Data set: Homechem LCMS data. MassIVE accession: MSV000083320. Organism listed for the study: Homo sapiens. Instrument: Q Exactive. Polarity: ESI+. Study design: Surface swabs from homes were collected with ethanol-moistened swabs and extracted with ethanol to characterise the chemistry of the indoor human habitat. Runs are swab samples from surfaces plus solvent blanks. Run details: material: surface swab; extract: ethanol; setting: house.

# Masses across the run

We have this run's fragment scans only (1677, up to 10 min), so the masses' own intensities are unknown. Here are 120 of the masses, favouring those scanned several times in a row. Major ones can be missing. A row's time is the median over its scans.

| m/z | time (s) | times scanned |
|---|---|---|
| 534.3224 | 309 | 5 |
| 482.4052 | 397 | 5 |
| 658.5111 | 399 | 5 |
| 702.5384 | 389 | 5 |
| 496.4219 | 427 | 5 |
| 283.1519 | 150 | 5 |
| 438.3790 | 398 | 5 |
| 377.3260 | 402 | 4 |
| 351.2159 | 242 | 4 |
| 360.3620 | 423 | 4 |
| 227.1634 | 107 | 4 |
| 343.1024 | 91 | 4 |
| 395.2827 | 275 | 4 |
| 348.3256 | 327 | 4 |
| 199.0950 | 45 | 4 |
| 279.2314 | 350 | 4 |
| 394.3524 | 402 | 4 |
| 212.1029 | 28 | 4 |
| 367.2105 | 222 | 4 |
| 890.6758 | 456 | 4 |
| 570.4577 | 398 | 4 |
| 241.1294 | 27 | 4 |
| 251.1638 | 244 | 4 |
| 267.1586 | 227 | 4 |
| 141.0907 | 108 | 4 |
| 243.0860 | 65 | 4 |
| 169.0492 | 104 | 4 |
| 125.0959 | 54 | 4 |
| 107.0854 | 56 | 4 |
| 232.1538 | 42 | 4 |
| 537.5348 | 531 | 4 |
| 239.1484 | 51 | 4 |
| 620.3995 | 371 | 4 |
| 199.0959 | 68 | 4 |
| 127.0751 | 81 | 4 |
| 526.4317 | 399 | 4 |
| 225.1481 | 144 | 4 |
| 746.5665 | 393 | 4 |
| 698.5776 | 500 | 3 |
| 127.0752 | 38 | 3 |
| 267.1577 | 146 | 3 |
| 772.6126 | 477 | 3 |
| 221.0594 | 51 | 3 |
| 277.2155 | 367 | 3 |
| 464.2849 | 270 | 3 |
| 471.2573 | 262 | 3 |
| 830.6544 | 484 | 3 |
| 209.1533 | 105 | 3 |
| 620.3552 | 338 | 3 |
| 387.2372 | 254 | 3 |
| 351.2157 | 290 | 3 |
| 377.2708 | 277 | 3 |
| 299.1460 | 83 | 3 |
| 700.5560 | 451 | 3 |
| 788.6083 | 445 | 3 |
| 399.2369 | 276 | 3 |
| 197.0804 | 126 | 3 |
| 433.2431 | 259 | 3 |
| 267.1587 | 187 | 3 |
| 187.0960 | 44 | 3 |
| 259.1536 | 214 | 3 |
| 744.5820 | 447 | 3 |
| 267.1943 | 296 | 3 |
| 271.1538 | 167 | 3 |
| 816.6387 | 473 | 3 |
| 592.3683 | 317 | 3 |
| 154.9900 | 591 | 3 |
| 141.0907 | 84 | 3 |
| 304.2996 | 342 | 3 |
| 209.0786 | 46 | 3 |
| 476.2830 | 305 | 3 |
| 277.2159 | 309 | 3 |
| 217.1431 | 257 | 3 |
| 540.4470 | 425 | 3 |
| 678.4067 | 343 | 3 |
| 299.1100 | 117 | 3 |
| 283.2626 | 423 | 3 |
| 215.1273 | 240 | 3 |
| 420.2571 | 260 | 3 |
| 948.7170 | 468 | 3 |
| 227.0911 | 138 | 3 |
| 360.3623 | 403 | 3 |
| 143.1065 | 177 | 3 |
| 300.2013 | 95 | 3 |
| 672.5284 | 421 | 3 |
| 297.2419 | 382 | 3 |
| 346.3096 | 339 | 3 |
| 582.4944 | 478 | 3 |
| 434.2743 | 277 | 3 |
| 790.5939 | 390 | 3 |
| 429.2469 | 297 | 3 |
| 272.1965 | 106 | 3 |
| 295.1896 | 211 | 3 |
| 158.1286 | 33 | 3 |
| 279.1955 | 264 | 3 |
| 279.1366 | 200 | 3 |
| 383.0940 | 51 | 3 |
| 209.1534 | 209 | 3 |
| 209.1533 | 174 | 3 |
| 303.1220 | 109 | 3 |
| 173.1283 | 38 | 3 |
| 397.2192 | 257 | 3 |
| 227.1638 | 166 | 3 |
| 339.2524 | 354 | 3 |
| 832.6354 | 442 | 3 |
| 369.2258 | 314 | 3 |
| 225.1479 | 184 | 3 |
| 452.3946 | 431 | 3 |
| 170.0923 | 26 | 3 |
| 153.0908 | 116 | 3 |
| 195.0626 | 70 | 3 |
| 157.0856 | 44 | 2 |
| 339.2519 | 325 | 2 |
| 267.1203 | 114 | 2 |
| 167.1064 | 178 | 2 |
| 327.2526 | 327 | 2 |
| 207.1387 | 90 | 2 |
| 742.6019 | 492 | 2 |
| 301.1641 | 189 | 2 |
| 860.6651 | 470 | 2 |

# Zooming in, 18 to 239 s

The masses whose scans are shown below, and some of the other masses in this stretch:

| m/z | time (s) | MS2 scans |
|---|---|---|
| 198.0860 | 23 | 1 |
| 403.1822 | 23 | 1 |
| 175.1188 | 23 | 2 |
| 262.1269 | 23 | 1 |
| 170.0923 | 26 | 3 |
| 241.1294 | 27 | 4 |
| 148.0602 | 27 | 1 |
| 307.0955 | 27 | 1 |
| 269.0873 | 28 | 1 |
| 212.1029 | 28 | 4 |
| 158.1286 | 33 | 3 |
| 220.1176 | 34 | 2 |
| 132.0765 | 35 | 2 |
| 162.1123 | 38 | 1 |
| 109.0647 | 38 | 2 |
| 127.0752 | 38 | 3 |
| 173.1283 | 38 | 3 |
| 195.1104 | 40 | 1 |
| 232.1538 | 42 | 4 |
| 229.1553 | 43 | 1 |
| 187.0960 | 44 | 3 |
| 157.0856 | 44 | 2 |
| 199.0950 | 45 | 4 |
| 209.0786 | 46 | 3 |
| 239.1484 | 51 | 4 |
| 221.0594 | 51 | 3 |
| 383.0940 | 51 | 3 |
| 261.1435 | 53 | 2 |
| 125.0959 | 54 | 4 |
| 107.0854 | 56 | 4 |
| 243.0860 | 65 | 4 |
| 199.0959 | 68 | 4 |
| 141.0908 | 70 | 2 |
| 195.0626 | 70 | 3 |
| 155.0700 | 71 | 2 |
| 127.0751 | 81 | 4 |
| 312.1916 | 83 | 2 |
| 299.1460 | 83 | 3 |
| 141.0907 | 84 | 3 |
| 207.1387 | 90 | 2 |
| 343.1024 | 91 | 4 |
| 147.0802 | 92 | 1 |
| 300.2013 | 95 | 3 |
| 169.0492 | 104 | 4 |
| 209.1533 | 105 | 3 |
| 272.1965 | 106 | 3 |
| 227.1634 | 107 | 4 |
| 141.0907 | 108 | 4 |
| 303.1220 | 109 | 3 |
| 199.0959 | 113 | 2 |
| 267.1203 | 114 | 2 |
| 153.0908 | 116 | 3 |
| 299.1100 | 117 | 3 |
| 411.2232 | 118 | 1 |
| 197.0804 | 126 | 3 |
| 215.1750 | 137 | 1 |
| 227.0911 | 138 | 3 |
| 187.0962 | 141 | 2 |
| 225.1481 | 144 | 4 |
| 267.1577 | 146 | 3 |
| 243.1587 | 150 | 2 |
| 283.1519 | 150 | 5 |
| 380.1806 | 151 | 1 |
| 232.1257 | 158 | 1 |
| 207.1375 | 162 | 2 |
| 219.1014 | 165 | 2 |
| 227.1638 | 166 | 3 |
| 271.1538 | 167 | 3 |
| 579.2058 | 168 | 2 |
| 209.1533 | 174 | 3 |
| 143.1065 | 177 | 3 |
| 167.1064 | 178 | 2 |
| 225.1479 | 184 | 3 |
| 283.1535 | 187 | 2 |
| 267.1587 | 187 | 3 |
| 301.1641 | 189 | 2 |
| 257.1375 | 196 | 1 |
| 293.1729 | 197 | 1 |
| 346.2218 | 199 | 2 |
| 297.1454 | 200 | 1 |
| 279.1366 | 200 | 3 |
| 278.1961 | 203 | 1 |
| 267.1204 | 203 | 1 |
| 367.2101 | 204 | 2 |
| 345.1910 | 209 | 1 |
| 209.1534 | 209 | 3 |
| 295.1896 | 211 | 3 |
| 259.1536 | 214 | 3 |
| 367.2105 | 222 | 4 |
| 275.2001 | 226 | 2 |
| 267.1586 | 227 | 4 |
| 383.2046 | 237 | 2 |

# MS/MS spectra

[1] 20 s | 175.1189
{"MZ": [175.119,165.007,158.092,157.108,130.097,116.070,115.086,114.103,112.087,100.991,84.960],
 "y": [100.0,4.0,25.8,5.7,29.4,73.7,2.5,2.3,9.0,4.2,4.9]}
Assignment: Ion formula C6H15N4O2+; adduct and structure open.
Annotated peaks: 175.119 C6H15N4O2+ (precursor); 158.092 C6H12N3O2+ (loss of NH3); 157.108 C6H13N4O+ (loss of H2O); 130.097 C5H12N3O+ (loss of CH3NO); 116.070 C5H10NO2+ (loss of CH5N3); 112.087 C5H10N3+ (loss of CH5NO2)

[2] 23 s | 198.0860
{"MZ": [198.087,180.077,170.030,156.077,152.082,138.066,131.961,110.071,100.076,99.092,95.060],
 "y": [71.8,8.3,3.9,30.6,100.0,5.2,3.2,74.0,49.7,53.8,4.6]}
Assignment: [M+H]+ of C8H11N3O3, probably N-Acetylhistidine, CC(=O)NC(Cc1cnc[nH]1)C(=O)O.
Annotated peaks: 198.087 C8H12N3O3+ (precursor); 180.077 C8H10N3O2+ (loss of H2O); 156.077 C6H10N3O2+ (loss of C2H2O); 152.082 C7H10N3O+ (loss of CH2O2); 138.066 C6H8N3O+ (loss of C2H4O2); 110.071 C5H8N3+ histidine immonium; 100.076 C5H10NO+ (loss of C3H2N2O2); 99.092 C5H11N2+ (loss of C3HNO3); 95.060 C5H7N2+ (loss of C3H5NO3)
Structure candidates for C8H11N3O3 [M+H]+, most likely first: N-Acetylhistidine, CC(=O)NC(Cc1cnc[nH]1)C(=O)O, p=0.88; something else, p=0.12

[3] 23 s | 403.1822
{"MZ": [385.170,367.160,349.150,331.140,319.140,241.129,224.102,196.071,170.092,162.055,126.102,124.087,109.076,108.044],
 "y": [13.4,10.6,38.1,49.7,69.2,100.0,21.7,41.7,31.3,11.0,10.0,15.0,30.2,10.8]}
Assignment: C16H27N4O8+; most likely C16H26N4O8 as [M+H]+. No structure assigned.
Annotated peaks: 385.170 C16H25N4O7+ (loss of H2O); 367.160 C16H23N4O6+ (loss of 2 H2O); 349.150 C16H21N4O5+ (loss of 3 H2O); 331.140 C16H19N4O4+; 241.129 C10H17N4O3+ (loss of C6H10O5); 224.102 C10H14N3O3+ (loss of C6H13NO5); 196.071 C8H10N3O3+; 170.092 C7H12N3O2+; 162.055 C9H8NO2+; 126.102 C6H12N3+; 124.087 C6H10N3+; 109.076 C6H9N2+; 108.044 C6H6NO+
Structure candidates for C16H26N4O8 [M+H]+, most likely first: Cn1cncc1CC(NC(=O)CCNCC(=O)C(O)C(O)C(O)CO)C(=O)O (in silico), p=0.23; something else, p=0.77

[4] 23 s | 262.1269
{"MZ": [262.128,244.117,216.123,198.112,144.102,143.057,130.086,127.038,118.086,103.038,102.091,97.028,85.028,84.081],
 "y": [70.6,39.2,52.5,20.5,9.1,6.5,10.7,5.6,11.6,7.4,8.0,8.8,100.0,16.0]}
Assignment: Lipid: CAR 4:1;O2 (C11H19NO6, [M+H]+). Only the carbons, unsaturation and extra oxygens of the chain are known.
Annotated peaks: 262.128 C11H20NO6+ (precursor); 244.117 C11H18NO5+ (loss of H2O); 216.123 C10H18NO4+ (loss of CH2O2); 198.112 C10H16NO3+ (loss of CH2O2 + H2O); 144.102 C7H14NO2+ (loss of C4H6O4); 130.086 C6H12NO2+ (loss of C5H8O4); 127.038 C6H7O3+ (loss of C5H13NO3); 118.086 C5H12NO2+ (loss of C6H8O4); 103.038 C4H7O3+ (loss of C7H13NO3); 102.091 C5H12NO+ (loss of C6H8O5); 97.028 C5H5O2+ (loss of C6H15NO4); 85.028 C4H5O2+ (loss of C7H15NO4); 84.081 C5H10N+ (loss of C6H10O6)

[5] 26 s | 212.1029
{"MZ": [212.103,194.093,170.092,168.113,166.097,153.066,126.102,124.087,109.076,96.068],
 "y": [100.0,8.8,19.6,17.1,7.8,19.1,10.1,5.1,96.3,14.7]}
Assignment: [M+H]+ of C9H13N3O3, probably N-Acetyl-3-methylhistidine, CC(=O)NC(Cc1cncn1C)C(=O)O. Class: Carboxylic acids and derivatives.
Annotated peaks: 212.103 C9H14N3O3+ (precursor); 194.093 C9H12N3O2+ (loss of H2O); 170.092 C7H12N3O2+ (loss of C2H2O); 168.113 C8H14N3O+ (loss of CO2); 166.097 C8H12N3O+ (loss of CH2O2); 153.066 C7H9N2O2+ (loss of C2H5NO); 126.102 C6H12N3+ (loss of C3H2O3); 124.087 C6H10N3+ (loss of C3H4O3); 109.076 C6H9N2+ (loss of C3H5NO3)
Structure candidates for C9H13N3O3 [M+H]+, most likely first: N-Acetyl-3-methylhistidine, CC(=O)NC(Cc1cncn1C)C(=O)O, p=0.71; N-Acetyl-1-methyl-histidine, CC(=O)NC(Cc1cn(C)cn1)C(=O)O, p=0.07; something else, p=0.22

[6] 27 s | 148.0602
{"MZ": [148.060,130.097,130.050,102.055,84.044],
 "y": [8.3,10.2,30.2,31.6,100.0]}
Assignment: Best structure, with high confidence: glutamic acid, NC(CCC(=O)O)C(=O)O (C5H9NO4, [M+H]+). Class: Carboxylic acids and derivatives.
Annotated peaks: 148.060 C5H10NO4+ (precursor); 130.050 C5H8NO3+ (loss of H2O); 102.055 C4H8NO2+ (loss of CH2O2); 84.044 C4H6NO+ (loss of CH2O2 + H2O)
Structure candidates for C5H9NO4 [M+H]+, most likely first: glutamic acid, NC(CCC(=O)O)C(=O)O, p=0.92; something else, p=0.08

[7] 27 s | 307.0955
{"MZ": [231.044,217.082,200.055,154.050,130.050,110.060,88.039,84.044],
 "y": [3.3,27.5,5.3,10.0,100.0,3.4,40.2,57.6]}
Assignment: Tentatively Glutamyl-S-(C3H5)-Cysteine sulfoxide, CC=C[S+]([O-])CC(NC(=O)CCC(N)C(=O)O)C(=O)O (C11H18N2O6S, [M+H]+). Class: Carboxylic acids and derivatives.
Annotated peaks: 217.082 C8H13N2O5+ (loss of C3H6OS); 200.055 C8H10NO5+ (loss of C3H9NOS); 154.050 C7H8NO3+ (loss of C4H11NO3S); 130.050 C5H8NO3+ (loss of C6H11NO3S); 88.039 C3H6NO2+; 84.044 C4H6NO+
Structure candidates for C11H18N2O6S [M+H]+, most likely first: Glutamyl-S-(C3H5)-Cysteine sulfoxide, CC=C[S+]([O-])CC(NC(=O)CCC(N)C(=O)O)C(=O)O, p=0.59; something else, p=0.41

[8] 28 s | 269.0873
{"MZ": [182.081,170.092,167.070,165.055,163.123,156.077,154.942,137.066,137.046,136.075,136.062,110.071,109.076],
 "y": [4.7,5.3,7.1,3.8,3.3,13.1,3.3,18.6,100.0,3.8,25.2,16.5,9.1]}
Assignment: [M+H]+ of C10H12N4O5, probably Inosine, O=c1nc[nH]c2c1ncn2C1OC(CO)C(O)C1O. Class: Purine nucleosides.
Annotated peaks: 182.081 C9H12NO3+ (loss of CHN3O2); 170.092 C7H12N3O2+ (loss of C3HNO3); 156.077 C6H10N3O2+ (loss of C4H3NO3); 137.046 C5H5N4O+ (loss of C5H8O4); 110.071 C5H8N3+ (loss of C5H5NO5); 109.076 C6H9N2+ (loss of C4H4N2O5)
Structure candidates for C10H12N4O5 [M+H]+, most likely first: Inosine, O=c1nc[nH]c2c1ncn2C1OC(CO)C(O)C1O, p=0.84; something else, p=0.16

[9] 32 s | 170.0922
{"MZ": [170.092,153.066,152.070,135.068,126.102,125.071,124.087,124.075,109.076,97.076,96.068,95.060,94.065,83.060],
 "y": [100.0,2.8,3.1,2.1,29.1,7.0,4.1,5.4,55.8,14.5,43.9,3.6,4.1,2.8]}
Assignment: Ion formula C7H12N3O2+; adduct and structure open. Class: Carboxylic acids and derivatives. May be an in-source fragment.
Annotated peaks: 170.092 C7H12N3O2+ (precursor); 153.066 C7H9N2O2+ (loss of NH3); 126.102 C6H12N3+ (loss of CO2); 125.071 C6H9N2O+ (loss of CH3NO); 124.087 C6H10N3+ (loss of CH2O2); 109.076 C6H9N2+ (loss of CH3NO2); 97.076 C5H9N2+ (loss of C2H3NO2); 95.060 C5H7N2+ (loss of C2H5NO2); 94.065 C6H8N+ (loss of CH4N2O2); 83.060 C4H7N2+ (loss of C3H5NO2)

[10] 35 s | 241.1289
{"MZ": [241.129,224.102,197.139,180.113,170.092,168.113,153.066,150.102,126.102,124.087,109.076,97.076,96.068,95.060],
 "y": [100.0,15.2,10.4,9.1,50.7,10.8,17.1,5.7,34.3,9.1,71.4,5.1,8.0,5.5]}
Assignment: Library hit: Anserine; C10H16N4O3; [M+H]+; Cn1cncc1CC(NC(=O)CCN)C(=O)O. No standard was run, so an isomer is possible.
Annotated peaks: 241.129 C10H17N4O3+ (precursor); 224.102 C10H14N3O3+ (loss of NH3); 197.139 C9H17N4O+ (loss of CO2); 180.113 C9H14N3O+ (loss of CH3NO2); 170.092 C7H12N3O2+ (loss of C3H5NO); 168.113 C8H14N3O+ (loss of C2H3NO2); 153.066 C7H9N2O2+ (loss of C3H8N2O); 150.102 C8H12N3+ (loss of C2H5NO3); 126.102 C6H12N3+ (loss of C4H5NO3); 124.087 C6H10N3+ (loss of C4H7NO3); 109.076 C6H9N2+ (loss of C4H8N2O3); 97.076 C5H9N2+ (loss of C5H8N2O3); 95.060 C5H7N2+ (loss of C5H10N2O3)

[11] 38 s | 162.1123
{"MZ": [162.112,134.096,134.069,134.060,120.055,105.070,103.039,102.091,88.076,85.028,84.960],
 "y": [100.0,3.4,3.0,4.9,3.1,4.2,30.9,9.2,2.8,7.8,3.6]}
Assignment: Ion formula C7H16NO3+; adduct and structure open. Class: Organonitrogen compounds.
Annotated peaks: 162.112 C7H16NO3+ (precursor); 103.039 C4H7O3+ (loss of C3H9N); 102.091 C5H12NO+ (loss of C2H4O2); 88.076 C4H10NO+ (loss of C3H6O2); 85.028 C4H5O2+

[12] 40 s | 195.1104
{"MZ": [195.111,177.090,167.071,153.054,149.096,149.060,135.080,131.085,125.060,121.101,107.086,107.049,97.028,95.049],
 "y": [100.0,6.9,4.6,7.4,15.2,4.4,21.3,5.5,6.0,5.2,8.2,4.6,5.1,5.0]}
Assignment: No formula scored well. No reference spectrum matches.

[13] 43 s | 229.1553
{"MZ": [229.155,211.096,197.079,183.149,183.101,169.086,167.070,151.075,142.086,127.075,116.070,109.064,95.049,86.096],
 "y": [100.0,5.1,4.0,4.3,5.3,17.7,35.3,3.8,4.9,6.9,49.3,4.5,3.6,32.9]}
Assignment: C11H21N2O3+; most likely C11H20N2O3 as [M+H]+. No structure assigned. Class: Carboxylic acids and derivatives.
Annotated peaks: 229.155 C11H21N2O3+ (precursor); 183.149 C10H19N2O+ (loss of CH2O2); 183.101 C10H15O3+ (loss of CH6N2); 169.086 C9H13O3+ (loss of C2H8N2); 151.075 C9H11O2+; 142.086 C7H12NO2+ (loss of C4H9NO); 127.075 C7H11O2+ (loss of C4H10N2O); 116.070 C5H10NO2+ (loss of C6H11NO); 109.064 C7H9O+ (loss of C4H12N2O2); 95.049 C6H7O+ (loss of C5H14N2O2); 86.096 C5H12N+ (loss of C6H9NO3)

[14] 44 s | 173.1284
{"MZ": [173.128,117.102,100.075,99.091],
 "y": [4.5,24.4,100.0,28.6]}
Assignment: Tentatively N-[2-(propanoylamino)ethyl]propanamide, CCC(=O)NCCNC(=O)CC (C8H16N2O2, [M+H]+).
Annotated peaks: 173.128 C8H17N2O2+ (precursor); 117.102 C5H13N2O+ (loss of C3H4O); 100.075 C5H10NO+ (loss of C3H7NO); 99.091 C5H11N2+ (loss of C3H6O2)
Structure candidates for C8H16N2O2 [M+H]+, most likely first: N-[2-(propanoylamino)ethyl]propanamide, CCC(=O)NCCNC(=O)CC, p=0.53; something else, p=0.47

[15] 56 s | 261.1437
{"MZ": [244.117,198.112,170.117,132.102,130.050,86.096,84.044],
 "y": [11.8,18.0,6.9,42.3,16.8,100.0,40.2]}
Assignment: Putatively gamma-Glutamylleucine (C11H20N2O5, [M+H]+): CC(C)CC(NC(=O)CCC(N)C(=O)O)C(=O)O Isomers are not excluded. Belongs to Organic acids and derivatives > Carboxylic acids and derivatives.
Annotated peaks: 244.117 C11H18NO5+ (loss of NH3); 198.112 C10H16NO3+ (loss of CH5NO2); 170.117 C9H16NO2+ (loss of C2H5NO3); 132.102 C6H14NO2+ (loss of C5H7NO3); 130.050 C5H8NO3+ (loss of C6H13NO2); 86.096 C5H12N+ (loss of C6H9NO5); 84.044 C4H6NO+ (loss of C7H15NO4)

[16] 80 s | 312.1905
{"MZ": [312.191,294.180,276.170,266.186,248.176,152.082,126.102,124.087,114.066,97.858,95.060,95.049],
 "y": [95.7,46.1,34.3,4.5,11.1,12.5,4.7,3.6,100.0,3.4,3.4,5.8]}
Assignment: Ion C15H26N3O4+; neutral C15H25N3O4, RDBE 5; structure open.
Annotated peaks: 312.191 C15H26N3O4+ (precursor); 294.180 C15H24N3O3+ (loss of H2O); 276.170 C15H22N3O2+ (loss of 2 H2O); 266.186 C14H24N3O2+ (loss of CH2O2); 248.176 C14H22N3O+ (loss of CH2O2 + H2O); 152.082 C7H10N3O+ (loss of C8H16O3); 126.102 C6H12N3+ (loss of C9H14O4); 114.066 C4H8N3O+ (loss of C11H18O3); 95.049 C6H7O+

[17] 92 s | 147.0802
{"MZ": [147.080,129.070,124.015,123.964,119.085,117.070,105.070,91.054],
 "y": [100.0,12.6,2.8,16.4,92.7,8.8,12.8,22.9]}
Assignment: Ion formula C10H11O+; adduct and structure open.
Annotated peaks: 147.080 C10H11O+ (precursor); 129.070 C10H9+ (loss of H2O); 119.085 C9H11+ (loss of CO); 117.070 C9H9+ (loss of CH2O); 105.070 C8H9+ (loss of C2H2O); 91.054 C7H7+ (loss of C3H4O)

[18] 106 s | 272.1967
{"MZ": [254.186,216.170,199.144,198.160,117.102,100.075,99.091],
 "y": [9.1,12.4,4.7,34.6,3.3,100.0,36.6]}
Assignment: Tentatively CCC(=O)NCCN(CCNC(=O)CC)C(=O)CC (C13H25N3O3, [M+H]+).
Annotated peaks: 254.186 C13H24N3O2+ (loss of H2O); 216.170 C10H22N3O2+ (loss of C3H4O); 199.144 C10H19N2O2+ (loss of C3H7NO); 198.160 C10H20N3O+ (loss of C3H6O2); 100.075 C5H10NO+ (loss of C8H16N2O2); 99.091 C5H11N2+ (loss of C8H15NO3)
Structure candidates for C13H25N3O3 [M+H]+, most likely first: CCC(=O)NCCN(CCNC(=O)CC)C(=O)CC, p=0.50; something else, p=0.50

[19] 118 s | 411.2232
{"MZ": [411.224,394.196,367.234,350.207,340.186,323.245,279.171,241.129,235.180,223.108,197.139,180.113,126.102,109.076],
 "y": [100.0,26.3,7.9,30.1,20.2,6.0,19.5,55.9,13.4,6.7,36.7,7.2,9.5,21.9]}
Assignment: C19H31N4O6+; most likely C19H30N4O6 as [M+H]+. No structure assigned.
Annotated peaks: 411.224 C19H31N4O6+ (precursor); 394.196 C19H28N3O6+ (loss of NH3); 367.234 C18H31N4O4+ (loss of CO2); 350.207 C18H28N3O4+ (loss of CH3NO2); 340.186 C16H26N3O5+ (loss of C3H5NO); 323.245 C17H31N4O2+ (loss of C2O4); 279.171 C15H23N2O3+ (loss of C4H8N2O3); 241.129 C10H17N4O3+ (loss of C9H14O3); 235.180 C14H23N2O+ (loss of C5H8N2O5); 223.108 C11H15N2O3+ (loss of C8H16N2O3); 197.139 C9H17N4O+; 180.113 C9H14N3O+; 126.102 C6H12N3+; 109.076 C6H9N2+

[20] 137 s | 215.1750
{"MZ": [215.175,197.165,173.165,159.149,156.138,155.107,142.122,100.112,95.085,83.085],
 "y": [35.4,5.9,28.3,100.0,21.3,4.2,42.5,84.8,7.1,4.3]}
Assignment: Ion formula C11H23N2O2+; adduct and structure open. Class: Carboxylic acids and derivatives.
Annotated peaks: 215.175 C11H23N2O2+ (precursor); 197.165 C11H21N2O+ (loss of H2O); 173.165 C9H21N2O+ (loss of C2H2O); 159.149 C8H19N2O+ (loss of C3H4O); 156.138 C9H18NO+ (loss of C2H5NO); 155.107 C9H15O2+ (loss of C2H8N2); 142.122 C8H16NO+ (loss of C3H7NO); 100.112 C6H14N+ (loss of C5H9NO2); 95.085 C7H11+ (loss of C4H12N2O2); 83.085 C6H11+ (loss of C5H12N2O2)

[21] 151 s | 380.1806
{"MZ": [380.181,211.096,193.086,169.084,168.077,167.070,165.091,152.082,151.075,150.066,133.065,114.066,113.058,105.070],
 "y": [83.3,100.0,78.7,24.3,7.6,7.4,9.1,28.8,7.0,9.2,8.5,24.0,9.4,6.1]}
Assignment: Tentative composition C18H26N3O6+.
Annotated peaks: 380.181 C18H26N3O6+ (precursor); 211.096 C11H15O4+ (loss of C7H11N3O2); 193.086 C11H13O3+ (loss of C7H13N3O3); 169.084 C7H11N3O2+•; 168.077 C7H10N3O2+; 167.070 C9H11O3+; 165.091 C10H13O2+; 152.082 C7H10N3O+; 151.075 C9H11O2+; 150.066 C7H8N3O+; 133.065 C9H9O+; 114.066 C4H8N3O+; 105.070 C8H9+

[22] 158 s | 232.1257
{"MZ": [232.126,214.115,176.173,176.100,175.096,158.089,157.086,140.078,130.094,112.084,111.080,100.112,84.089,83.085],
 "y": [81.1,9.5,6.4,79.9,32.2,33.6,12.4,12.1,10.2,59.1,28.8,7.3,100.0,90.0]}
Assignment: Ion formula C11H19O5+; adduct and structure open. What was isolated is the M+1 isotope of that ion.

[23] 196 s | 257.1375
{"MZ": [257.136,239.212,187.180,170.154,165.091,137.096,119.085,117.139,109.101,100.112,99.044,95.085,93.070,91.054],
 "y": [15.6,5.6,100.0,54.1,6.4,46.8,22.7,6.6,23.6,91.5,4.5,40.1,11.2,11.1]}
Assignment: Tentative composition C13H21O5+. This scan alone may not settle the call. Some main peaks are unassigned, so the spectrum may be mixed.

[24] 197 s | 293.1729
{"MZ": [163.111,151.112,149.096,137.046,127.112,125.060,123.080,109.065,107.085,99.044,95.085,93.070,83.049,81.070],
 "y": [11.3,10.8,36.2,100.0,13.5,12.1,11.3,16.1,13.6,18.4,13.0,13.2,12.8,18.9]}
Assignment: Ion formula C17H25O4+; adduct and structure open.
Annotated peaks: 163.111 C11H15O+ (loss of C6H10O3); 151.112 C10H15O+ (loss of C7H10O3); 149.096 C10H13O+ (loss of C7H12O3); 127.112 C8H15O+ (loss of C9H10O3); 125.060 C7H9O2+ (loss of C10H16O2); 123.080 C8H11O+ (loss of C9H14O3); 109.065 C7H9O+ (loss of C10H16O3); 107.085 C8H11+ (loss of C9H14O4); 99.044 C5H7O2+ (loss of C12H18O2); 95.085 C7H11+ (loss of C10H14O4); 93.070 C7H9+; 83.049 C5H7O+; 81.070 C6H9+

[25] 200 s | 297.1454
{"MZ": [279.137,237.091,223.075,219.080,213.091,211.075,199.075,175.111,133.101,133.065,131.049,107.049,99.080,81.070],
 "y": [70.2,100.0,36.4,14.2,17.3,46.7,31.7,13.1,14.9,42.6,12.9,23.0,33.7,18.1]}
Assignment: Fragments with one fitting formula: 133.101 C10H13+, 107.049 C7H7O+, 99.080 C6H11O+, 81.070 C6H9+. No formula scored well. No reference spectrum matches.

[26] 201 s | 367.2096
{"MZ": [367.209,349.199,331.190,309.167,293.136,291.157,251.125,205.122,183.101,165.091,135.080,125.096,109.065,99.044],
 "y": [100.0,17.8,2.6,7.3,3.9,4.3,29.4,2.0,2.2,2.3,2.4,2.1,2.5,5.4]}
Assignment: Likely magnesium adduct ion: MgC16H36O5Cl+.

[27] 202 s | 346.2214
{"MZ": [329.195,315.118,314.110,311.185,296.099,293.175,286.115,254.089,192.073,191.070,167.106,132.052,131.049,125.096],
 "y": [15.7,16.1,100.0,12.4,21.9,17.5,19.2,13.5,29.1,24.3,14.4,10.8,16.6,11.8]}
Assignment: C17H32NO6+; most likely C17H28O6 as [M+NH4]+. No structure assigned. Some main peaks are unassigned, so the spectrum may be mixed.

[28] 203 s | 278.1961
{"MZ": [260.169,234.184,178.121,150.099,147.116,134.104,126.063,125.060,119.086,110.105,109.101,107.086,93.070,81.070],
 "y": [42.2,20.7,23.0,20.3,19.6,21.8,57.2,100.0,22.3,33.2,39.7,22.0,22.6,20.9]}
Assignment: Tentative composition C13H28NO5+. Another ion of the same compound would help confirm this.

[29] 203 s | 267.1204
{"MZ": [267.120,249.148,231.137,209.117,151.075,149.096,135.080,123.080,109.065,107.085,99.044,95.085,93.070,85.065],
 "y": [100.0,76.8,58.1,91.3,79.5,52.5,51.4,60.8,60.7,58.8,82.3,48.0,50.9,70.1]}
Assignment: C12H20NaO5+; most likely C12H20O5 as [M+Na]+. No structure assigned. This scan alone may not settle the call.
Annotated peaks: 267.120 C12H20NaO5+ (precursor); 209.117 C12H17O3+; 151.075 C9H11O2+; 149.096 C10H13O+; 123.080 C8H11O+ (loss of C4H9NaO4); 109.065 C7H9O+ (loss of C5H11NaO4); 107.085 C8H11+ (loss of C4H9NaO5); 99.044 C5H7O2+ (loss of C7H13NaO3); 95.085 C7H11+ (loss of C5H9NaO5); 93.070 C7H9+ (loss of C5H11NaO5); 85.065 C5H9O+ (loss of C7H11NaO4)

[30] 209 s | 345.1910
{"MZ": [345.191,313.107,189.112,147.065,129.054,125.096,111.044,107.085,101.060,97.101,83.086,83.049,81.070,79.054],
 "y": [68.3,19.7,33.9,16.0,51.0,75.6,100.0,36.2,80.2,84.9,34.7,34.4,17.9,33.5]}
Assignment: C17H29O7+; most likely C17H28O7 as [M+H]+. No structure assigned.
Annotated peaks: 345.191 C17H29O7+ (precursor); 189.112 C9H17O4+ (loss of C8H12O3); 147.065 C6H11O4+ (loss of C11H18O3); 129.054 C6H9O3+; 111.044 C6H7O2+; 107.085 C8H11+; 101.060 C5H9O2+; 97.101 C7H13+; 83.086 C6H11+; 83.049 C5H7O+; 81.070 C6H9+; 79.054 C6H7+

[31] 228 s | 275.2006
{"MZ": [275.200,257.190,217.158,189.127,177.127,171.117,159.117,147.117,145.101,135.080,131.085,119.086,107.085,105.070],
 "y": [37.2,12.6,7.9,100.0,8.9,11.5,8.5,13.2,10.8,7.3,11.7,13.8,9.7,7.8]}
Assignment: Ion formula C18H27O2+; adduct and structure open.
Annotated peaks: 275.200 C18H27O2+ (precursor); 257.190 C18H25O+ (loss of H2O); 217.158 C15H21O+ (loss of C3H6O); 189.127 C13H17O+ (loss of C5H10O); 177.127 C12H17O+ (loss of C6H10O); 171.117 C13H15+ (loss of C5H12O2); 159.117 C12H15+ (loss of C6H12O2); 147.117 C11H15+ (loss of C7H12O2); 145.101 C11H13+ (loss of C7H14O2); 131.085 C10H11+ (loss of C8H16O2); 119.086 C9H11+ (loss of C9H16O2); 107.085 C8H11+ (loss of C10H16O2); 105.070 C8H9+ (loss of C10H18O2)

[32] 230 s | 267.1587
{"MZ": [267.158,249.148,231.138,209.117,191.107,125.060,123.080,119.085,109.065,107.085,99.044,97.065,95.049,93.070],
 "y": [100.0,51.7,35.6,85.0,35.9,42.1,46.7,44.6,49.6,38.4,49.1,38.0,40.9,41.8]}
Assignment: Ion formula C15H23O4+; adduct and structure open.
Annotated peaks: 267.158 C15H23O4+ (precursor); 249.148 C15H21O3+ (loss of H2O); 231.138 C15H19O2+ (loss of 2 H2O); 209.117 C12H17O3+ (loss of C3H6O); 191.107 C12H15O2+ (loss of C3H8O2); 125.060 C7H9O2+ (loss of C8H14O2); 123.080 C8H11O+ (loss of C7H12O3); 119.085 C9H11+ (loss of C6H12O4); 109.065 C7H9O+ (loss of C8H14O3); 107.085 C8H11+ (loss of C7H12O4); 99.044 C5H7O2+ (loss of C10H16O2); 97.065 C6H9O+ (loss of C9H14O3); 95.049 C6H7O+ (loss of C9H16O3); 93.070 C7H9+ (loss of C8H14O4)

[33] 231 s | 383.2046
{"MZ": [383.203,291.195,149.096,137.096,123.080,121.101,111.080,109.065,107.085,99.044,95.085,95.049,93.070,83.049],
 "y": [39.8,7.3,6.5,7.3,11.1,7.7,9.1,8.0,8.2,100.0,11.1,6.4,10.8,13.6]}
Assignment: Ion formula C20H31O7+; adduct and structure open. Another ion of the same compound would help confirm this.
Annotated peaks: 383.203 C20H31O7+ (precursor); 291.195 C18H27O3+ (loss of C2H4O4); 149.096 C10H13O+; 137.096 C9H13O+; 123.080 C8H11O+; 121.101 C9H13+; 111.080 C7H11O+; 109.065 C7H9O+; 107.085 C8H11+; 99.044 C5H7O2+; 95.085 C7H11+; 95.049 C6H7O+; 93.070 C7H9+; 83.049 C5H7O+

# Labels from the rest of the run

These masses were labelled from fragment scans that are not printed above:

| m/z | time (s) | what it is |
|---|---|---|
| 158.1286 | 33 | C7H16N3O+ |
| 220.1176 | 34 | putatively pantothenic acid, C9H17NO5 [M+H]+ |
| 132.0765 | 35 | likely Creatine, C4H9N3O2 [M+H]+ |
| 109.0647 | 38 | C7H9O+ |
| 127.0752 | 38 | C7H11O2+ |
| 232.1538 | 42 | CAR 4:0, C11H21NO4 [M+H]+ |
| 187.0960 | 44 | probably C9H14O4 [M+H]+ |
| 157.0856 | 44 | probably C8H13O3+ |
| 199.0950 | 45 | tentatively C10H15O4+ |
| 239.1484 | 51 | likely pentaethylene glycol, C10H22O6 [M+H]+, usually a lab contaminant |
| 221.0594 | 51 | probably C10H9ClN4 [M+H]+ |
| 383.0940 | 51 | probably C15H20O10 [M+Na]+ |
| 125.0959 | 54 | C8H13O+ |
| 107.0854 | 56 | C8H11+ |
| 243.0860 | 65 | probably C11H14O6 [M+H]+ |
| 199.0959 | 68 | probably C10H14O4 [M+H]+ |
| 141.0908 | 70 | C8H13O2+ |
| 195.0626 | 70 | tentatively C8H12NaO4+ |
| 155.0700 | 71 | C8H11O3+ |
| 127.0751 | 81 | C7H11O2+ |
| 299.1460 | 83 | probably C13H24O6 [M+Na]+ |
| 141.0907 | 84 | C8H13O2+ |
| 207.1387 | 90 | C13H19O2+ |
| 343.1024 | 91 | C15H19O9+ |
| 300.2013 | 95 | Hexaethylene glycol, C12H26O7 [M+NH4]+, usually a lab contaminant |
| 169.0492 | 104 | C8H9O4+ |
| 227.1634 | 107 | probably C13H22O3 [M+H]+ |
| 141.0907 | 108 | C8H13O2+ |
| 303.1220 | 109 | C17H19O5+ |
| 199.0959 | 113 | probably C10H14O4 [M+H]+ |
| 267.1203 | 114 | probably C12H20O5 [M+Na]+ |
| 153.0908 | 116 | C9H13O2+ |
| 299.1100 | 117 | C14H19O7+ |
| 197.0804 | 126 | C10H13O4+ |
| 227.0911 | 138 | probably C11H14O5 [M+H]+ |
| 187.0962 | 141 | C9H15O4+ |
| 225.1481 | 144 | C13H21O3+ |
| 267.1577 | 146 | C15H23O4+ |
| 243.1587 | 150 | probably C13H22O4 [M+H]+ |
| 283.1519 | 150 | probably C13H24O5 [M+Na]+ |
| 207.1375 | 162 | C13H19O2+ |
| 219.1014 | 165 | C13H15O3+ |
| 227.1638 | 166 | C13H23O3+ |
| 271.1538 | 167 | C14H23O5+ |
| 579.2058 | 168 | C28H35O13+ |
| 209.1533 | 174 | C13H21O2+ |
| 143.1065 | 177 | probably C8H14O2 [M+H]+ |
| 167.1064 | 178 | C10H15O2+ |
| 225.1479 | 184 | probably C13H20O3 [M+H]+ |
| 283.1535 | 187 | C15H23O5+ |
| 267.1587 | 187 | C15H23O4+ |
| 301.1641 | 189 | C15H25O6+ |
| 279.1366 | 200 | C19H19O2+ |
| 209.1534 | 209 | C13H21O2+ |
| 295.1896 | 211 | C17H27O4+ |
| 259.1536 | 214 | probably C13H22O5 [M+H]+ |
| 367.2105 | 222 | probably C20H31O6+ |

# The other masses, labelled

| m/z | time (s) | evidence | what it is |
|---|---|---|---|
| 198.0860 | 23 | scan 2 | likely N-Acetylhistidine, C8H11N3O3 [M+H]+ |
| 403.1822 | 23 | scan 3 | probably C16H26N4O8 [M+H]+ |
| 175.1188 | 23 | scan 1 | C6H15N4O2+ |
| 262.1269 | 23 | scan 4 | CAR 4:1;O2, C11H19NO6 [M+H]+ |
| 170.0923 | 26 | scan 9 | C7H12N3O2+ |
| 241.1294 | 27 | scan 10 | putatively Anserine, C10H16N4O3 [M+H]+ |
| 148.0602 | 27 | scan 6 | glutamic acid, C5H9NO4 [M+H]+ |
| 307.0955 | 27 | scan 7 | tentatively Glutamyl-S-(C3H5)-Cysteine sulfoxide, C11H18N2O6S [M+H]+ |
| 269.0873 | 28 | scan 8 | likely Inosine, C10H12N4O5 [M+H]+ |
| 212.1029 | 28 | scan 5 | likely N-Acetyl-3-methylhistidine, C9H13N3O3 [M+H]+ |
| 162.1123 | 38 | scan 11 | C7H16NO3+ |
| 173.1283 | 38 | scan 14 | tentatively N-[2-(propanoylamino)ethyl]propanamide, C8H16N2O2 [M+H]+, usually a lab contaminant |
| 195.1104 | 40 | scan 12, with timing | probably [M+Na]+ of the molecule that gives 173.1283 (tentatively N-[2-(propanoylamino)ethyl]propanamide), usually a lab contaminant |
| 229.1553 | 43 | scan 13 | probably C11H20N2O3 [M+H]+ |
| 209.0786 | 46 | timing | probably [M+Na]+ of the molecule that gives 187.0960 (C9H14O4) |
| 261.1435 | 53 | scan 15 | putatively gamma-Glutamylleucine or an isomer, C11H20N2O5 [M+H]+ |
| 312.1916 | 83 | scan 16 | C15H26N3O4+ |
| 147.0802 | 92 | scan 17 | C10H11O+ |
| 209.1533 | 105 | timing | probably [M+H-H2O]+ of the molecule that gives 227.1634 (C13H22O3) |
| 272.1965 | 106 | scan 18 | tentatively CCC(=O)NCCN(CCNC(=O)CC)C(=O)CC, C13H25N3O3 [M+H]+ |
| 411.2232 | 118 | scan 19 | probably C19H30N4O6 [M+H]+ |
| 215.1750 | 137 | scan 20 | C11H23N2O2+ |
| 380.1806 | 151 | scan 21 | tentatively C18H26N3O6+ |
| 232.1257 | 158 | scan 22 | perhaps an isotope peak of C11H19O5+ |
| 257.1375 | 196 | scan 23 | tentatively C13H21O5+ (the spectrum may be mixed) |
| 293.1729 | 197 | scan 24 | C17H25O4+ |
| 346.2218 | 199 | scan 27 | probably C17H28O6 [M+NH4]+ (the spectrum may be mixed) |
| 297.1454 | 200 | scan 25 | no label |
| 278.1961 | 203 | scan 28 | tentatively C13H28NO5+ |
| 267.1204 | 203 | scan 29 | probably C12H20O5 [M+Na]+ |
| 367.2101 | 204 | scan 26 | probably a magnesium adduct ion |
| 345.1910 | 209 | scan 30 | probably C17H28O7 [M+H]+ |
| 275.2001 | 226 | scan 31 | C18H27O2+ |
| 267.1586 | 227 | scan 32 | C15H23O4+ |
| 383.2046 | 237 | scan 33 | probably C20H31O7+ |

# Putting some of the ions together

- At 38 s, 2 masses probably come from one molecule, tentatively N-[2-(propanoylamino)ethyl]propanamide (C8H16N2O2), usually a lab contaminant: 173.1283 [M+H]+ and 195.1104 [M+Na]+.
- At 44 s, 2 masses probably come from one molecule, C9H14O4: 187.0960 [M+H]+ and 209.0786 [M+Na]+.
- At 107 s, 2 masses probably come from one molecule, C13H22O3: 227.1634 [M+H]+ and 209.1533 [M+H-H2O]+.